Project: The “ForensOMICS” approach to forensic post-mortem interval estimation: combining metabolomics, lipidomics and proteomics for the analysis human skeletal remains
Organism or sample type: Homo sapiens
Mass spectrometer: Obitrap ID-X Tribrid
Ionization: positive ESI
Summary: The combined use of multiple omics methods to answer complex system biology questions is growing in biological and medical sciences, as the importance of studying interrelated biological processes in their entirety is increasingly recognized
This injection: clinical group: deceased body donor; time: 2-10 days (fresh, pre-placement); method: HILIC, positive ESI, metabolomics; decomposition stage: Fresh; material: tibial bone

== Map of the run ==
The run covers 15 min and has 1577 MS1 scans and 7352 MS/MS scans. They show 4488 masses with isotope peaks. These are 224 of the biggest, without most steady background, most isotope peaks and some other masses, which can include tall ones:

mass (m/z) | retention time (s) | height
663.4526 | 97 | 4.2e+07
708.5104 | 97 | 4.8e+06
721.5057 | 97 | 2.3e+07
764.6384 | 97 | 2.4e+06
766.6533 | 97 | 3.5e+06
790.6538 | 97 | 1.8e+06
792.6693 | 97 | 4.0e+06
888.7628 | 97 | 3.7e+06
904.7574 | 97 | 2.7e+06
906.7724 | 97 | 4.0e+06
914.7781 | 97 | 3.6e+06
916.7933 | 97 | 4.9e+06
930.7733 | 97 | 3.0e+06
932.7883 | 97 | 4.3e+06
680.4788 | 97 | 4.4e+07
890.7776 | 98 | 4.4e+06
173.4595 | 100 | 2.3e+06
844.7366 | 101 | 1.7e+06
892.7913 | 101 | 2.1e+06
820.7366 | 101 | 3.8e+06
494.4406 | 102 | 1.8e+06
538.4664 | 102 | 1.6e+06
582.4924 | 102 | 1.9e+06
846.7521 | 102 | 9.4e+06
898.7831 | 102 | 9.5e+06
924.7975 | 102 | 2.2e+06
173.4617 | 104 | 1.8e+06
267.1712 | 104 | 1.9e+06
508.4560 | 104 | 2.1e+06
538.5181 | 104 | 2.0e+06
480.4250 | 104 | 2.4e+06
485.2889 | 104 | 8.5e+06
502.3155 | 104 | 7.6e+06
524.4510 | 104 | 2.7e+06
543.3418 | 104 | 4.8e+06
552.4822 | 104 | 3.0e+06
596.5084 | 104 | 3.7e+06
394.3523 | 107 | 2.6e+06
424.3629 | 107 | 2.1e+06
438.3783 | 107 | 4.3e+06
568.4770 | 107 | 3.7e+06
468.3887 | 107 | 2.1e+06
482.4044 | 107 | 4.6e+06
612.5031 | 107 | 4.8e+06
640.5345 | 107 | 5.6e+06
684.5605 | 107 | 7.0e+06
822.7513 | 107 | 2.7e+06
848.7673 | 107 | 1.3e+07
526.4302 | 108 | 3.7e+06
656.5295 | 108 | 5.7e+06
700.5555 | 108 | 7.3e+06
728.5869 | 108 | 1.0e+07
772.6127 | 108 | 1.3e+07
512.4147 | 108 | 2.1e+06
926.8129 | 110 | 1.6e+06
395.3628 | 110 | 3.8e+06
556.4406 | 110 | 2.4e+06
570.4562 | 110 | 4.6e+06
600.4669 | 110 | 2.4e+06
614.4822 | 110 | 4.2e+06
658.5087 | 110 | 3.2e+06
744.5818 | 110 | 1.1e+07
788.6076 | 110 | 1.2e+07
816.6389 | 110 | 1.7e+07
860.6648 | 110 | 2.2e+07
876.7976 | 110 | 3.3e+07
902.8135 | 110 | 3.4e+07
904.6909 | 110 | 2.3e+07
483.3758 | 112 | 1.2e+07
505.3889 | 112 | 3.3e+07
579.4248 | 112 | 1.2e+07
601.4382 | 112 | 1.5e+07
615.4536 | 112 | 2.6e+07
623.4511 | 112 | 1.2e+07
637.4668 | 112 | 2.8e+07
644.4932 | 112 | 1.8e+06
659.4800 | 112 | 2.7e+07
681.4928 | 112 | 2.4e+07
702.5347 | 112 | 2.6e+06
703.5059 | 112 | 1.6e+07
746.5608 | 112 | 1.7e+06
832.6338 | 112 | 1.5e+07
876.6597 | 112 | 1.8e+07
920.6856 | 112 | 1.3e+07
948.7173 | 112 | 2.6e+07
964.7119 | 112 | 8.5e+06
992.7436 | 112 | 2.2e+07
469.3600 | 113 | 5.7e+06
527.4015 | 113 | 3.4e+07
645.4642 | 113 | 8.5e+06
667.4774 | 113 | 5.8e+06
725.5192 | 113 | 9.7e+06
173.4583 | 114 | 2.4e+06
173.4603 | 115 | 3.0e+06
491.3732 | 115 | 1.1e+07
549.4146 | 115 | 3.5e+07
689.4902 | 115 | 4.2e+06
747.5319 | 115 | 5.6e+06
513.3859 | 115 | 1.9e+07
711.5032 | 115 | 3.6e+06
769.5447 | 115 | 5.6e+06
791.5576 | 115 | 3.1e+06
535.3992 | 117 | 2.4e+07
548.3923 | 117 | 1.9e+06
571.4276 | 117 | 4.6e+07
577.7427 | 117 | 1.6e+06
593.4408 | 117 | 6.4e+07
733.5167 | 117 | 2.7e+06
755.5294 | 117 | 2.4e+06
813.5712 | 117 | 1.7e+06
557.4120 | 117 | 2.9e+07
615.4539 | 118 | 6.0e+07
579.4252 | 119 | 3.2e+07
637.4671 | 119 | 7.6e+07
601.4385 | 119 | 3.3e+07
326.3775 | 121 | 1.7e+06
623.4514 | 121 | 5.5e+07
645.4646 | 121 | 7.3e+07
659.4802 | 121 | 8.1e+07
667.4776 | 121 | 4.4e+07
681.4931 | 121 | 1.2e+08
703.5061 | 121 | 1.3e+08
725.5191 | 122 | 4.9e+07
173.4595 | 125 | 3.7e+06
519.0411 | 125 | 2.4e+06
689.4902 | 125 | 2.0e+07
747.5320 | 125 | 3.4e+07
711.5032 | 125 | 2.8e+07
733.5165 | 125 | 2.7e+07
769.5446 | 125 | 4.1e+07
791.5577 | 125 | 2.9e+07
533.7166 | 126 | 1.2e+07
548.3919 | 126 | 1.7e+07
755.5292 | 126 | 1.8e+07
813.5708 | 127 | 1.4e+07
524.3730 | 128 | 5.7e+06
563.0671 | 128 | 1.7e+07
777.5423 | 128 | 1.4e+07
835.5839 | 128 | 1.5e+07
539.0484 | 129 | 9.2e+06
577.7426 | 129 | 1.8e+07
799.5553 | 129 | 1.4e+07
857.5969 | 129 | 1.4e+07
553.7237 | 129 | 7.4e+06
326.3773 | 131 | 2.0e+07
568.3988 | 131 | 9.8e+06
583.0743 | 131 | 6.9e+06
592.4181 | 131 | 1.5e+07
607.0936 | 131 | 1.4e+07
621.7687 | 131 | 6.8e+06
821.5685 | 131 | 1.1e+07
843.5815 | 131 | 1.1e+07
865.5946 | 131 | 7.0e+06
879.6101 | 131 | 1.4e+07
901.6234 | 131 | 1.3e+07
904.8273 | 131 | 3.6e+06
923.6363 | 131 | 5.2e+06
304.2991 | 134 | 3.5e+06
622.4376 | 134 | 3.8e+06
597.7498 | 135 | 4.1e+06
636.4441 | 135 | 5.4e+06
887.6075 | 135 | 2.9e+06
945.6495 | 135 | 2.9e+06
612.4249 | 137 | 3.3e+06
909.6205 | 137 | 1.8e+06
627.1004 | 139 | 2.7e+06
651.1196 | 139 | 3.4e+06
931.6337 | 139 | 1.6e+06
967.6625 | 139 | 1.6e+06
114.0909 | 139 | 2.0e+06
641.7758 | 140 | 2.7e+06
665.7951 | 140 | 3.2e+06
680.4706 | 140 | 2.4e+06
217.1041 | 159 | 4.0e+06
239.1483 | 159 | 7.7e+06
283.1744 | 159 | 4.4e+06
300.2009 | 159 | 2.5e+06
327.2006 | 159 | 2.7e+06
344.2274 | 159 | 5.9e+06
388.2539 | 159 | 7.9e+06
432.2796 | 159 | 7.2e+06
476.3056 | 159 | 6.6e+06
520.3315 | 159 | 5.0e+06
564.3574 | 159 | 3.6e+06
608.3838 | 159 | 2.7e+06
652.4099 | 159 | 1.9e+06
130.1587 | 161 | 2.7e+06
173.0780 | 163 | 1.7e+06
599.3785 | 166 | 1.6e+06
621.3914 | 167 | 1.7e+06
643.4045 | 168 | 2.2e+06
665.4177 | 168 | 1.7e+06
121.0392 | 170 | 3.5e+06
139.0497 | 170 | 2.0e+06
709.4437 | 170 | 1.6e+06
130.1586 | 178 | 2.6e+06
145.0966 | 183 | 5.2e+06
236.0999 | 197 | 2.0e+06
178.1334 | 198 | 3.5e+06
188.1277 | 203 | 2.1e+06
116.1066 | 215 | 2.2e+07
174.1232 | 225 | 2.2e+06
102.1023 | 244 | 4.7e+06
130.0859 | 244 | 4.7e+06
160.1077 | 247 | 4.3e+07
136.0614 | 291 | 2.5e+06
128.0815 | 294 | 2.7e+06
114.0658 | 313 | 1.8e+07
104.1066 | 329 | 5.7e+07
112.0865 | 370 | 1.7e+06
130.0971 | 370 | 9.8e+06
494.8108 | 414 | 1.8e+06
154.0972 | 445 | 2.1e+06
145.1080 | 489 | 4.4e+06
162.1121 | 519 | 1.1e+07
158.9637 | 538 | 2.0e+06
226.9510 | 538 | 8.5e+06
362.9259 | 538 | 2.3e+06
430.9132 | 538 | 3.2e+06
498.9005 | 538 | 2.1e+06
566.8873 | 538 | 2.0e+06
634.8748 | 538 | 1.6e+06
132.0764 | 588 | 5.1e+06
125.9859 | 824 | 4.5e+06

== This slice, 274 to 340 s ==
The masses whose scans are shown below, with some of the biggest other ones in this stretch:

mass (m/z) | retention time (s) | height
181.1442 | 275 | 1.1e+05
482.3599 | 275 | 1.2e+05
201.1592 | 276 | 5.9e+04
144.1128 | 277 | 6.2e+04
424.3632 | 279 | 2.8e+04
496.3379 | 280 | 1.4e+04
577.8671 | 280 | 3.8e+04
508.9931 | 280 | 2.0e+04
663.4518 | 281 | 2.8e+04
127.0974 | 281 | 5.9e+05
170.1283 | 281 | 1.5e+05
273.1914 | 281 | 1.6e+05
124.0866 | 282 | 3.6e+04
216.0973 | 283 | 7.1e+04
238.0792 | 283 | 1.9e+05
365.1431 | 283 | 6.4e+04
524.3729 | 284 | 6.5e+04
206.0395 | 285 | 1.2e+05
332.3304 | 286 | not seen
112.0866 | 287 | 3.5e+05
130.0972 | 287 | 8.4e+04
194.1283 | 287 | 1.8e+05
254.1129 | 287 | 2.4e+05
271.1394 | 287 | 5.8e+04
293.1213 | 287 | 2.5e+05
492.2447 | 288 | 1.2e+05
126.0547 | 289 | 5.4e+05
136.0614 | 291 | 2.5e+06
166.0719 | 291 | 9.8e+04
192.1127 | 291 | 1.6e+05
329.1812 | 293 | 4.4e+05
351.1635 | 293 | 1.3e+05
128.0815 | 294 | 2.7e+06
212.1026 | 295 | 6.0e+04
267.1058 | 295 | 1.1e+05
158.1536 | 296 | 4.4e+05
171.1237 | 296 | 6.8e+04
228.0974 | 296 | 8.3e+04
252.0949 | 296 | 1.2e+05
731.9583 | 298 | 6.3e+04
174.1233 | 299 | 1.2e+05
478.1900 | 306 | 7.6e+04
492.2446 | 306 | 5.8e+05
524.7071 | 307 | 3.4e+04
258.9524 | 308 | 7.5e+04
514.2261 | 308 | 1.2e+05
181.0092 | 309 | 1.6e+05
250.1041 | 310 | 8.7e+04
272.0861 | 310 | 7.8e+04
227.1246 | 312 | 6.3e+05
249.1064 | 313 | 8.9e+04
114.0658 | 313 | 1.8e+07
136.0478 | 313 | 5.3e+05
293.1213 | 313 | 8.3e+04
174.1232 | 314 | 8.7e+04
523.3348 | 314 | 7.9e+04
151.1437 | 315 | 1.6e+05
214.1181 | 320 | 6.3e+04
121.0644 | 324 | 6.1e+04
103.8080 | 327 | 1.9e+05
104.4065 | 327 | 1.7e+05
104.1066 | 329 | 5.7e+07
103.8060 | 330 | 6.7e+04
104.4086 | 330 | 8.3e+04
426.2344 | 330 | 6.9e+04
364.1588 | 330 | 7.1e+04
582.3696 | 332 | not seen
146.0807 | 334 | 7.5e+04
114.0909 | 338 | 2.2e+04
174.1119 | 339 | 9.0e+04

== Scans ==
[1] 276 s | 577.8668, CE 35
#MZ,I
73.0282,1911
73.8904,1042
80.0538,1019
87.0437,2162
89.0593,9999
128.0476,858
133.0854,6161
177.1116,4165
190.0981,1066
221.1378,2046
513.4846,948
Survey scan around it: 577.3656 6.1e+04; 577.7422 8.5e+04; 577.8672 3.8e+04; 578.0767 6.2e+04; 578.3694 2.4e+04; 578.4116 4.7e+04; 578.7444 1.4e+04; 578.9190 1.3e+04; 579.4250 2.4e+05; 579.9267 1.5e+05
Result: Unassigned. The spectrum may be mixed.

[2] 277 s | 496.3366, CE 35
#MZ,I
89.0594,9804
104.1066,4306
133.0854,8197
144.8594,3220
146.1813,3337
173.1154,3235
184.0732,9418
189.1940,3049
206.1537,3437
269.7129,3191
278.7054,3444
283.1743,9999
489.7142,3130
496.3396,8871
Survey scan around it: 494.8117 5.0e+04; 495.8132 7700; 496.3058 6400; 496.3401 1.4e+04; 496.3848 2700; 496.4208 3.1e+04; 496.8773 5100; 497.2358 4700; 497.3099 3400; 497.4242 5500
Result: Ion formula C24H51NO7P+; adduct and structure open. This scan alone may not settle the call. The spectrum may be mixed.

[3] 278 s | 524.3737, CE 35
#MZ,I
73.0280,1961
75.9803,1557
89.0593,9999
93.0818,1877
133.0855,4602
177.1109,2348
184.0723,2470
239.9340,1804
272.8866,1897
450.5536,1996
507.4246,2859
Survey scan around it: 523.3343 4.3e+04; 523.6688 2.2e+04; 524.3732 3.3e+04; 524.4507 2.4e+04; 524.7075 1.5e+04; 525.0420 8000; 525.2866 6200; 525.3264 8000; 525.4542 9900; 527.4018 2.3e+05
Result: Unknown. The spectrum may be mixed.

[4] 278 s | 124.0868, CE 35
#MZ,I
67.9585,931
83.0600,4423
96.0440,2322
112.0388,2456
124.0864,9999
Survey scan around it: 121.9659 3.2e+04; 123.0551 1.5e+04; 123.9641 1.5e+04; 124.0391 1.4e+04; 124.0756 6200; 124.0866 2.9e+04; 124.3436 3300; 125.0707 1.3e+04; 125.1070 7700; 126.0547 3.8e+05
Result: Ion formula C6H10N3+; adduct and structure open. The spectrum may be mixed.

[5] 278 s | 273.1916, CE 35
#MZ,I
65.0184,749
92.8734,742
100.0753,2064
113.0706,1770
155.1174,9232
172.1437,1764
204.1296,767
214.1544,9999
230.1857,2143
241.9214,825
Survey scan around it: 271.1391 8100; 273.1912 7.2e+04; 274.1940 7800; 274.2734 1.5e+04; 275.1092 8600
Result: Tentative composition C12H25N4O3+.
Peak formulas, by exact mass:
230.1857: C11H24N3O2+ loss of HNCO
214.1544: C10H20N3O2+ loss of C2H5NO
172.1437: C8H18N3O+
155.1174: C8H15N2O+
113.0706: C5H9N2O+
100.0753: C5H10NO+

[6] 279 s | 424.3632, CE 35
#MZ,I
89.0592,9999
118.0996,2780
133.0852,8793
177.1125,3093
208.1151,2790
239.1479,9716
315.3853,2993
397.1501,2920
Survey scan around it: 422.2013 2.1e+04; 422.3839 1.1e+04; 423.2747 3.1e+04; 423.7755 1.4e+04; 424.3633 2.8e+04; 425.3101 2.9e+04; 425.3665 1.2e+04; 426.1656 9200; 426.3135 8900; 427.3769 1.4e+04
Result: [M+NH4]+ of C22H46O6; probably Laureth-5, CCCCCCCCCCCCOCCOCCOCCOCCOCCO or a near isomer. Class: Organooxygen compounds.
Candidates for C22H46O6 [M+NH4]+, with the chance of each:
Laureth-5, CCCCCCCCCCCCOCCOCCOCCOCCOCCO, p=23%
CCCCCCCCCCC(C)OCCOCCOCCOCCOCCO, p=17%
CCCCCCCCCC(CC)OCCOCCOCCOCCOCCO, p=9%
CCCCCCCC(CCCC)OCCOCCOCCOCCOCCO, p=4%
something else, p=47%
Peak formulas, by exact mass:
239.1479: C10H23O6+

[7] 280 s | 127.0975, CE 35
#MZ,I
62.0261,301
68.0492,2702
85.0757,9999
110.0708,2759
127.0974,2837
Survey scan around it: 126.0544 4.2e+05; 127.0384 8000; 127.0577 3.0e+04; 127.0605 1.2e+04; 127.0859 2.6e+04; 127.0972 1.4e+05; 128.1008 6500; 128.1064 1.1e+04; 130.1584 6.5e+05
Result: Ion C5H11N4+, likely [M+H]+ of C5H10N4; structure open. Class: Organonitrogen compounds.
Candidates for C5H10N4 [M+H]+, with the chance of each:
2-(3-cyanopropyl)guanidine, N#CCCCN=C(N)N, p=49%
5,6-dihydro-1H-pyridazine-2-carboximidamide, N=C(N)N1C=CCCN1, p=4%
something else, p=47%
Peak formulas, by exact mass:
127.0974: C5H11N4+ (precursor)
110.0708: C5H8N3+ loss of NH3
85.0757: C4H9N2+ loss of CH2N2
68.0492: C4H6N+ loss of CH5N3

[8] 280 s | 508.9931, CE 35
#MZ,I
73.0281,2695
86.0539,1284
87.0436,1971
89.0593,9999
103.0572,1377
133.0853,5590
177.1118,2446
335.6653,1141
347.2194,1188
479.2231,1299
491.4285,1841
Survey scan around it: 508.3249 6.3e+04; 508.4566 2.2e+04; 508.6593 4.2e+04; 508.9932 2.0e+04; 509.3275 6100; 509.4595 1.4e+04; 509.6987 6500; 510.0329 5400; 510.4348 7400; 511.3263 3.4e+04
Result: Unassigned. The spectrum may be mixed.

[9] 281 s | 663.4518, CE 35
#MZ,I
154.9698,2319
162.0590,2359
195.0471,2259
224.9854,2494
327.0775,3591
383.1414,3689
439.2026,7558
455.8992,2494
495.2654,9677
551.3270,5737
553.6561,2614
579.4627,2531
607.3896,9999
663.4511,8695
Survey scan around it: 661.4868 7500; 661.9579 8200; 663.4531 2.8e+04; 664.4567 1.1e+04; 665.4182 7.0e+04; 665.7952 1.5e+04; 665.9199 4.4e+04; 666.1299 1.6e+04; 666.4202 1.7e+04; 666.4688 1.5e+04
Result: [M+H]+ of C42H63O4P; probably Tris(2,4-di-tert-butylphenyl)phosphate, CC(C)(C)c1ccc(OP(=O)(Oc2ccc(C(C)(C)C)cc2C(C)(C)C)Oc2ccc(C(C)(C)C)cc2C(C)(C)C)c(C(C)(C)C)c1 or a near isomer. Class: Organic phosphoric acids and derivatives.
Candidates for C42H63O4P [M+H]+, with the chance of each:
Tris(2,4-di-tert-butylphenyl)phosphate, CC(C)(C)c1ccc(OP(=O)(Oc2ccc(C(C)(C)C)cc2C(C)(C)C)Oc2ccc(C(C)(C)C)cc2C(C)(C)C)c(C(C)(C)C)c1, p=43%
something else, p=57%
Peak formulas, by exact mass:
663.4511: C42H64O4P+ (precursor)
607.3896: C38H56O4P+ loss of C4H8
551.3270: C34H48O4P+
495.2654: C30H40O4P+
439.2026: C26H32O4P+
327.0775: C18H16O4P+

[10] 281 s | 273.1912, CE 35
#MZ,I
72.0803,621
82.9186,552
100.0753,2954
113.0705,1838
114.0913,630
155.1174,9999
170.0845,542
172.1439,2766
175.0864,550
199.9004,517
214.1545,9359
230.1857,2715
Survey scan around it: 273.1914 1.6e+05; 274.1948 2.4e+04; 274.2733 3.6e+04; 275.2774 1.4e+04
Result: Tentative composition C12H25N4O3+.
Peak formulas, by exact mass:
230.1857: C11H24N3O2+ loss of HNCO
214.1545: C10H20N3O2+ loss of C2H5NO
172.1439: C8H18N3O+
155.1174: C8H15N2O+
114.0913: C6H12NO+
113.0705: C5H9N2O+
100.0753: C5H10NO+
72.0803: C4H10N+

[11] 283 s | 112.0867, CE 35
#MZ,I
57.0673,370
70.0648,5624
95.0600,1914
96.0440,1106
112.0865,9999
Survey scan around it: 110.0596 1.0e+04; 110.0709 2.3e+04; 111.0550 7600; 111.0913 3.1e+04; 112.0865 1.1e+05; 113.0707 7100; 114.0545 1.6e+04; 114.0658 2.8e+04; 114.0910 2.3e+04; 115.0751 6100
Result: Ion formula C5H10N3+; adduct and structure open.
Candidates for C5H9N3 [M+H]+, with the chance of each:
2,5-dihydropyrrole-1-carboximidamide, N=C(N)N1CC=CC1, p=14%
6-methyl-4,5-dihydropyrimidin-2-amine, CC1=NC(N)=NCC1, p=12%
Histamine, NCCc1c[nH]cn1, p=9%
5-imino-3,4-dihydro-2H-pyridin-6-amine, N=C1CCCN=C1N, p=4%
something else, p=61%
Peak formulas, by exact mass:
112.0865: C5H10N3+ (precursor)
95.0600: C5H7N2+ loss of NH3
70.0648: C4H8N+ loss of CH2N2

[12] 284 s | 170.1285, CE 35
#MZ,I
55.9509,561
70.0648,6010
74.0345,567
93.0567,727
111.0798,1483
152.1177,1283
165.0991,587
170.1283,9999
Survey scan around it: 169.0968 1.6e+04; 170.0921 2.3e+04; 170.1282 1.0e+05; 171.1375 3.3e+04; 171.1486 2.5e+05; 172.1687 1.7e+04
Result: Ion formula C8H16N3O+; adduct and structure open.
Peak formulas, by exact mass:
170.1283: C8H16N3O+ (precursor)
152.1177: C8H14N3+ loss of H2O
111.0798: C7H11O+ loss of CH5N3
93.0567: C6H7N+•
70.0648: C4H8N+

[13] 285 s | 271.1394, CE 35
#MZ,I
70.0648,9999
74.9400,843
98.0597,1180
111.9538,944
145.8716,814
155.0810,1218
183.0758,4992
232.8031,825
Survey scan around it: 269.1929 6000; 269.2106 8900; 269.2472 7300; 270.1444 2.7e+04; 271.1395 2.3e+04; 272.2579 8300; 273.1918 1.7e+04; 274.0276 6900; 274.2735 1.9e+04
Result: Ion C11H19N4O4+, likely [M+H]+ of C11H18N4O4; structure open. Class: Carboxylic acids and derivatives.
Candidates for C11H18N4O4 [M+H]+, with the chance of each:
CC(NC(=O)C1CCCN1C(=O)CNC=O)C(N)=O (in silico), p=11%
CC(NC(=O)CNC(=O)C1CCCN1C=O)C(N)=O (in silico), p=8%
something else, p=81%
Peak formulas, by exact mass:
183.0758: C8H11N2O3+ loss of C3H8N2O
155.0810: C7H11N2O2+
98.0597: C5H8NO+
70.0648: C4H8N+

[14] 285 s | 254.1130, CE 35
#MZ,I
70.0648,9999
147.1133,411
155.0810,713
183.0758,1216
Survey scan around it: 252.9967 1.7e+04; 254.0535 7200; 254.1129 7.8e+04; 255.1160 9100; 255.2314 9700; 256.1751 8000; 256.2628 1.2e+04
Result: Ion formula C11H16N3O4+; adduct and structure open. Class: Carboxylic acids and derivatives.
Peak formulas, by exact mass:
183.0758: C8H11N2O3+ loss of C3H5NO
155.0810: C7H11N2O2+ loss of C4H5NO2
70.0648: C4H8N+

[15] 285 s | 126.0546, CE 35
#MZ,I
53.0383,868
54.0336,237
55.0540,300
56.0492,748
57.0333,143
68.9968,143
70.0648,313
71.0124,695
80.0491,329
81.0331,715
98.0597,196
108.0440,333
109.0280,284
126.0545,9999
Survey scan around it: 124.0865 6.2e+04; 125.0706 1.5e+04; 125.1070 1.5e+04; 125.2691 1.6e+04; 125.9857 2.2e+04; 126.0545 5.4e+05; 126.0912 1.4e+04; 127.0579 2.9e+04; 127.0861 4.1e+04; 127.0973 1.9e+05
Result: Ion C6H8NO2+, likely [M+H]+ of C6H7NO2; structure open.
Candidates for C6H7NO2 [M+H]+, with the chance of each:
2-methyl-4H-1,4-oxazepin-5-one, CC1=CNC(=O)C=CO1, p=6%
Cc1occc(=O)c1N (in silico), p=4%
Cc1c(N)occc1=O (in silico), p=3%
something else, p=87%
Peak formulas, by exact mass:
126.0545: C6H8NO2+ (precursor)
109.0280: C6H5O2+ loss of NH3
108.0440: C6H6NO+ loss of H2O
98.0597: C5H8NO+ loss of CO
81.0331: C5H5O+ loss of CH3NO
80.0491: C5H6N+ loss of CH2O2
71.0124: C3H3O2+ loss of C3H5N
70.0648: C4H8N+ loss of C2O2
68.9968: C3HO2+ loss of C3H7N
57.0333: C3H5O+ loss of C3H3NO
56.0492: C3H6N+ loss of C3H2O2
55.0540: C4H7+ loss of C2HNO2
54.0336: C3H4N+ loss of C3H4O2
53.0383: C4H5+ loss of C2H3NO2

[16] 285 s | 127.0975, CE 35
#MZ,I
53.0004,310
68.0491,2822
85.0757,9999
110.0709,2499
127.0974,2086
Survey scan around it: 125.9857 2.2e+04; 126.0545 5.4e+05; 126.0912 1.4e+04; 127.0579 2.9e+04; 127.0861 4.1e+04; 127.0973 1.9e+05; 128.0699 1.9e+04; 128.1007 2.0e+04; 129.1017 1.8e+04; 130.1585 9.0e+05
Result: Ion C5H11N4+, likely [M+H]+ of C5H10N4; structure open. Class: Organonitrogen compounds.
Candidates for C5H10N4 [M+H]+, with the chance of each:
2-(3-cyanopropyl)guanidine, N#CCCCN=C(N)N, p=49%
5,6-dihydro-1H-pyridazine-2-carboximidamide, N=C(N)N1C=CCCN1, p=4%
something else, p=47%
Peak formulas, by exact mass:
127.0974: C5H11N4+ (precursor)
110.0709: C5H8N3+ loss of NH3
85.0757: C4H9N2+ loss of CH2N2
68.0491: C4H6N+ loss of CH5N3

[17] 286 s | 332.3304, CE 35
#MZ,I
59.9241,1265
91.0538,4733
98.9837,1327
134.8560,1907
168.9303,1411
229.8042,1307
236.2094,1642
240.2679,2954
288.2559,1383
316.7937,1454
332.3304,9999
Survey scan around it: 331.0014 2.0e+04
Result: Tentatively Benzyl-dimethyl-tetradecylammonium, CCCCCCCCCCCCCC[N+](C)(C)Cc1ccccc1 or a related isomer (C23H42N, [M]+).

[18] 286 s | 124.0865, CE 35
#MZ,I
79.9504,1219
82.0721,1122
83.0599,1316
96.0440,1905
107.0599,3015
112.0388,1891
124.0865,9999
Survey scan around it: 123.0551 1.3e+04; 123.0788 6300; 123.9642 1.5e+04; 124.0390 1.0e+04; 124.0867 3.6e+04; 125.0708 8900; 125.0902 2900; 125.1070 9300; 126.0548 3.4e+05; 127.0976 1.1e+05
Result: Ion formula C6H10N3+; adduct and structure open. This scan alone may not settle the call.

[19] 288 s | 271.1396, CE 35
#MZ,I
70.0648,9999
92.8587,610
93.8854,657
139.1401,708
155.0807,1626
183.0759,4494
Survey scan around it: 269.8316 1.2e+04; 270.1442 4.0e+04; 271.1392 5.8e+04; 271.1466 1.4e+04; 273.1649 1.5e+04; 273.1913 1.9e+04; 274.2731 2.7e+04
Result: Ion C11H19N4O4+, likely [M+H]+ of C11H18N4O4; structure open. Class: Carboxylic acids and derivatives.
Candidates for C11H18N4O4 [M+H]+, with the chance of each:
CC(NC(=O)C1CCCN1C(=O)CNC=O)C(N)=O (in silico), p=11%
CC(NC(=O)CNC(=O)C1CCCN1C=O)C(N)=O (in silico), p=8%
something else, p=81%
Peak formulas, by exact mass:
183.0759: C8H11N2O3+ loss of C3H8N2O
155.0807: C7H11N2O2+
70.0648: C4H8N+

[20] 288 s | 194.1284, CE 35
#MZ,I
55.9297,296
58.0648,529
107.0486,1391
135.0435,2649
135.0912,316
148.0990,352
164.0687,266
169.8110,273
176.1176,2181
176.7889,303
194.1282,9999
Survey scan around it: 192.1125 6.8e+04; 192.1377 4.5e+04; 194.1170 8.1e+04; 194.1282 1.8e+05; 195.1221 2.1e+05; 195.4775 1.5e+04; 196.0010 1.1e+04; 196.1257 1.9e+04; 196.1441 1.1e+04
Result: Ion formula C10H16N3O+; adduct and structure open.
Peak formulas, by exact mass:
194.1282: C10H16N3O+ (precursor)
176.1176: C10H14N3+ loss of H2O
148.0990: C9H12N2+•
135.0912: C8H11N2+ loss of C2H5NO
107.0486: C7H7O+ loss of C3H9N3
58.0648: C3H8N+

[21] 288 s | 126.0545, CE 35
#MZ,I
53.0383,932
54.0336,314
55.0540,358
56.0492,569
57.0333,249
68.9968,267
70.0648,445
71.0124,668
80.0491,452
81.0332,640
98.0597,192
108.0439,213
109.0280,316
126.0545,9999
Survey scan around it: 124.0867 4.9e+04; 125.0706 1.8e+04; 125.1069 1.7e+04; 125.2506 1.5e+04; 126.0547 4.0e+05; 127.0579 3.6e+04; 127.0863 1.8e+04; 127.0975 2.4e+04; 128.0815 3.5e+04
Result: Ion C6H8NO2+, likely [M+H]+ of C6H7NO2; structure open.
Candidates for C6H7NO2 [M+H]+, with the chance of each:
2-methyl-4H-1,4-oxazepin-5-one, CC1=CNC(=O)C=CO1, p=6%
Cc1occc(=O)c1N (in silico), p=4%
Cc1c(N)occc1=O (in silico), p=3%
something else, p=87%
Peak formulas, by exact mass:
126.0545: C6H8NO2+ (precursor)
109.0280: C6H5O2+ loss of NH3
108.0439: C6H6NO+ loss of H2O
98.0597: C5H8NO+ loss of CO
81.0332: C5H5O+ loss of CH3NO
80.0491: C5H6N+ loss of CH2O2
71.0124: C3H3O2+ loss of C3H5N
70.0648: C4H8N+ loss of C2O2
68.9968: C3HO2+ loss of C3H7N
57.0333: C3H5O+ loss of C3H3NO
56.0492: C3H6N+ loss of C3H2O2
55.0540: C4H7+ loss of C2HNO2
54.0336: C3H4N+ loss of C3H4O2
53.0383: C4H5+ loss of C2H3NO2

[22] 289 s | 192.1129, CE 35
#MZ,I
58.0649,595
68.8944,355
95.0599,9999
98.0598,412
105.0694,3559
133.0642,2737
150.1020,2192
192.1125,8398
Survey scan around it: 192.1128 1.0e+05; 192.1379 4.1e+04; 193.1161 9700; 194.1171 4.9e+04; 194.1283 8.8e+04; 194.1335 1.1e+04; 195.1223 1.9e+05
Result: Ion C10H14N3O+, likely [M+H]+ of C10H13N3O; structure open.
Candidates for C10H13N3O [M+H]+, with the chance of each:
N-[2-(1H-imidazol-5-yl)ethyl]pent-4-ynamide, C#CCCC(=O)NCCc1cnc[nH]1, p=34%
3-[2-(1H-imidazol-5-yl)ethylamino]cyclopent-2-en-1-one, O=C1C=C(NCCc2cnc[nH]2)CC1, p=8%
something else, p=58%
Peak formulas, by exact mass:
192.1125: C10H14N3O+ (precursor)
150.1020: C8H12N3+ loss of C2H2O
133.0642: C9H9O+ loss of CH5N3
105.0694: C8H9+ loss of C2H5N3O
98.0598: C5H8NO+ loss of C5H6N2
95.0599: C5H7N2+ loss of C5H7NO
58.0649: C3H8N+

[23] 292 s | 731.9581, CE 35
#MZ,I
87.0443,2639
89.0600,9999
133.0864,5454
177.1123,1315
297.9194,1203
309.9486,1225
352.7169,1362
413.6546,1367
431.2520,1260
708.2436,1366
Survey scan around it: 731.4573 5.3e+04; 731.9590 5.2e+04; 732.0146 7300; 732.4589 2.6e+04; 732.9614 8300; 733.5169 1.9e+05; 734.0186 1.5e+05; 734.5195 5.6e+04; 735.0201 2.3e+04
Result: Not annotated. The spectrum may be mixed.

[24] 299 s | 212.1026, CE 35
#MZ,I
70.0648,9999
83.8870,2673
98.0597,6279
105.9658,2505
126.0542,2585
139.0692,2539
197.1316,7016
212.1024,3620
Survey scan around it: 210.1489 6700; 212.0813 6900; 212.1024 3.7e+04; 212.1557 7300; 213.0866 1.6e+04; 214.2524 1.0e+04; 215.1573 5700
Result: Ion formula C9H14N3O3+; adduct and structure open. This scan alone may not settle the call.
Peak formulas, by exact mass:
212.1024: C9H14N3O3+ (precursor)
126.0542: C6H8NO2+ loss of C3H6N2O
98.0597: C5H8NO+
70.0648: C4H8N+

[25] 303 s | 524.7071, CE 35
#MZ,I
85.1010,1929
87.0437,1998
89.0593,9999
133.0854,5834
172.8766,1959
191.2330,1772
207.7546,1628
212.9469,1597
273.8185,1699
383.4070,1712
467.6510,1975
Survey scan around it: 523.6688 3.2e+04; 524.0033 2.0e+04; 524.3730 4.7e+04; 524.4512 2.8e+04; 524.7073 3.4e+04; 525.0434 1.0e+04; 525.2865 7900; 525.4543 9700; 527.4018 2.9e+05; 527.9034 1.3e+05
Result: No annotation. The spectrum may be mixed.

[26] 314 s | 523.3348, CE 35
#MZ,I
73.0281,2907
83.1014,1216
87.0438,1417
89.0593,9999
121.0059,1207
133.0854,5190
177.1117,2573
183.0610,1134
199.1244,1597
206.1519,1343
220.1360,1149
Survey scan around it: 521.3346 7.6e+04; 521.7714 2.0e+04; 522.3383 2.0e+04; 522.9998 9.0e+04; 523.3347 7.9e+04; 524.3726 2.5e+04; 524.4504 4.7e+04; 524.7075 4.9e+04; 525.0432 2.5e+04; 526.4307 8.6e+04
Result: Not annotated. The spectrum may be mixed.

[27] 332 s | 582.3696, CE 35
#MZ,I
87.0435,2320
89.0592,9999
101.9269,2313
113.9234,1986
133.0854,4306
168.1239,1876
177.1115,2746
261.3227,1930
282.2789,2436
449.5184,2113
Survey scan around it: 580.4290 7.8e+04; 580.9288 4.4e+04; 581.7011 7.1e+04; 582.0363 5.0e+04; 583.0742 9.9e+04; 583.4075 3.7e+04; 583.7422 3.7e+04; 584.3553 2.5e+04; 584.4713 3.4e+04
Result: Unassigned.

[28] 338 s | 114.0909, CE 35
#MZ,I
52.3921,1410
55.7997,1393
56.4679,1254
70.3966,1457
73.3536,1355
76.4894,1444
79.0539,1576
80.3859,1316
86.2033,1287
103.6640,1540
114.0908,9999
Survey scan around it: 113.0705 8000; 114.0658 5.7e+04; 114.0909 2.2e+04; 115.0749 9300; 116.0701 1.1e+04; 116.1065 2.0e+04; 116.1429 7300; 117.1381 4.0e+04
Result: Ion formula C6H12NO+; adduct and structure open. This scan alone may not settle the call. The spectrum may be mixed.

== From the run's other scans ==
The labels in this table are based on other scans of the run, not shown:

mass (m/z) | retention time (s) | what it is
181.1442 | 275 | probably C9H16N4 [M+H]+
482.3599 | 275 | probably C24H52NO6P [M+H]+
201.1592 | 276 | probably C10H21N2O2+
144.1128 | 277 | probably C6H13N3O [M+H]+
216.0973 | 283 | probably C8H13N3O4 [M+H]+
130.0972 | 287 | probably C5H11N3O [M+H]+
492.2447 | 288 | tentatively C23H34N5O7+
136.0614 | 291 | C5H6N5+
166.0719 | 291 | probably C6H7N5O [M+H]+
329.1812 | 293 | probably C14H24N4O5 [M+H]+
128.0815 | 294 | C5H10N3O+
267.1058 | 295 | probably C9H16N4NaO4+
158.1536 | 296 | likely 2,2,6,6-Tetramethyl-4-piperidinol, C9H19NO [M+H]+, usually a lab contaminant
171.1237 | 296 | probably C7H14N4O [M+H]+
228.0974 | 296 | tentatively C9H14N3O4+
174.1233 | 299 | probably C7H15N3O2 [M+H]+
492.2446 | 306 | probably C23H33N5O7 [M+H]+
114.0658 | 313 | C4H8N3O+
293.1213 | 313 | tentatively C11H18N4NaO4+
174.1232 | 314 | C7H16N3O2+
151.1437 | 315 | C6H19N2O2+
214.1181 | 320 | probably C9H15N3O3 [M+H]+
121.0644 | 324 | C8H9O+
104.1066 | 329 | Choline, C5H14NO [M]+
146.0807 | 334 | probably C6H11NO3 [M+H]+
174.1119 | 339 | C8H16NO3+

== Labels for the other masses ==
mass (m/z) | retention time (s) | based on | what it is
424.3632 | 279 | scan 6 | likely Laureth-5 or an isomer, C22H46O6 [M+NH4]+, usually a lab contaminant
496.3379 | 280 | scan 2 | probably C24H51NO7P+ (the spectrum may be mixed)
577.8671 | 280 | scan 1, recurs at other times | not assigned (perhaps background, or a peak's tail)
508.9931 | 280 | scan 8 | not assigned
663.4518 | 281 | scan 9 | likely Tris(2,4-di-tert-butylphenyl)phosphate or an isomer, C42H63O4P [M+H]+, usually a lab contaminant
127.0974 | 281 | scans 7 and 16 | probably C5H10N4 [M+H]+
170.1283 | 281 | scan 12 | C8H16N3O+
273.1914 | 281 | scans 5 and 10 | tentatively C12H25N4O3+
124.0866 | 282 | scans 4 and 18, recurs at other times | probably C6H10N3+ (the spectrum may be mixed) (perhaps background, or a peak's tail)
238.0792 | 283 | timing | probably [M+Na]+ of the molecule that gives 216.0973 (C8H13N3O4)
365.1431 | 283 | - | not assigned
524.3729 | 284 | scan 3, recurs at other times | not assigned (perhaps background, or a peak's tail)
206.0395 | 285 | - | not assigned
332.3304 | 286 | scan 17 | tentatively Benzyl-dimethyl-tetradecylammonium or an isomer, C23H42N [M]+, usually a lab contaminant (not in the survey scan, so doubtful)
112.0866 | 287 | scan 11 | C5H10N3+
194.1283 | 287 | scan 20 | C10H16N3O+
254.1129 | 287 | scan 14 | C11H16N3O4+
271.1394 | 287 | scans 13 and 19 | probably C11H18N4O4 [M+H]+
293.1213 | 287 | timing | probably [M+Na]+ of the molecule that gives 271.1394 (C11H18N4O4)
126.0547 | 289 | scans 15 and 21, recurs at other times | probably C6H7NO2 [M+H]+ (perhaps background, or a peak's tail)
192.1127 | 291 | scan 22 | probably C10H13N3O [M+H]+
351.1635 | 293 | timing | probably [M+Na]+ of the molecule that gives 329.1812 (C14H24N4O5)
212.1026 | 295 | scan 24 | probably C9H14N3O3+
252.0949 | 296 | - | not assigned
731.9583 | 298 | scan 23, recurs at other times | not assigned (perhaps background, or a peak's tail)
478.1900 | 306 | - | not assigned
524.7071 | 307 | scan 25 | not assigned
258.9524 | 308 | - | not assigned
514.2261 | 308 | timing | probably [M+Na]+ of the molecule that gives 492.2446 (C23H33N5O7)
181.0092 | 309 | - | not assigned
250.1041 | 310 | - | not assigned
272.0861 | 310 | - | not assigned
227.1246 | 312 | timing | probably [2M+H]+ of the molecule that gives 114.0658 (C4H7N3O)
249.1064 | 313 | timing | probably [2M+Na]+ of the molecule that gives 114.0658 (C4H7N3O)
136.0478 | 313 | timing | probably [M+Na]+ of the molecule that gives 114.0658 (C4H7N3O)
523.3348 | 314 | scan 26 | not assigned
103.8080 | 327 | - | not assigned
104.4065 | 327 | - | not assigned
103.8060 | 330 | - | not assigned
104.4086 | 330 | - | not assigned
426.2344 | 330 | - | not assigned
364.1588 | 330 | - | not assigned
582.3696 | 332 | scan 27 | not assigned
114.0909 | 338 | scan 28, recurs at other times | probably C6H12NO+ (the spectrum may be mixed) (perhaps background, or a peak's tail)

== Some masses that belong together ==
- At 283 s, 2 masses probably come from one molecule, C8H13N3O4: 216.0973 [M+H]+ and 238.0792 [M+Na]+.
- At 287 s, 2 masses probably come from one molecule, C11H18N4O4: 271.1394 [M+H]+ and 293.1213 [M+Na]+.
- At 293 s, 2 masses probably come from one molecule, C14H24N4O5: 329.1812 [M+H]+ and 351.1635 [M+Na]+.
- At 306 s, 2 masses probably come from one molecule, C23H33N5O7: 492.2446 [M+H]+ and 514.2261 [M+Na]+.
- At 313 s, 4 masses probably come from one molecule, C4H7N3O: 114.0658 [M+H]+, 136.0478 [M+Na]+, 227.1246 [2M+H]+ and 249.1064 [2M+Na]+.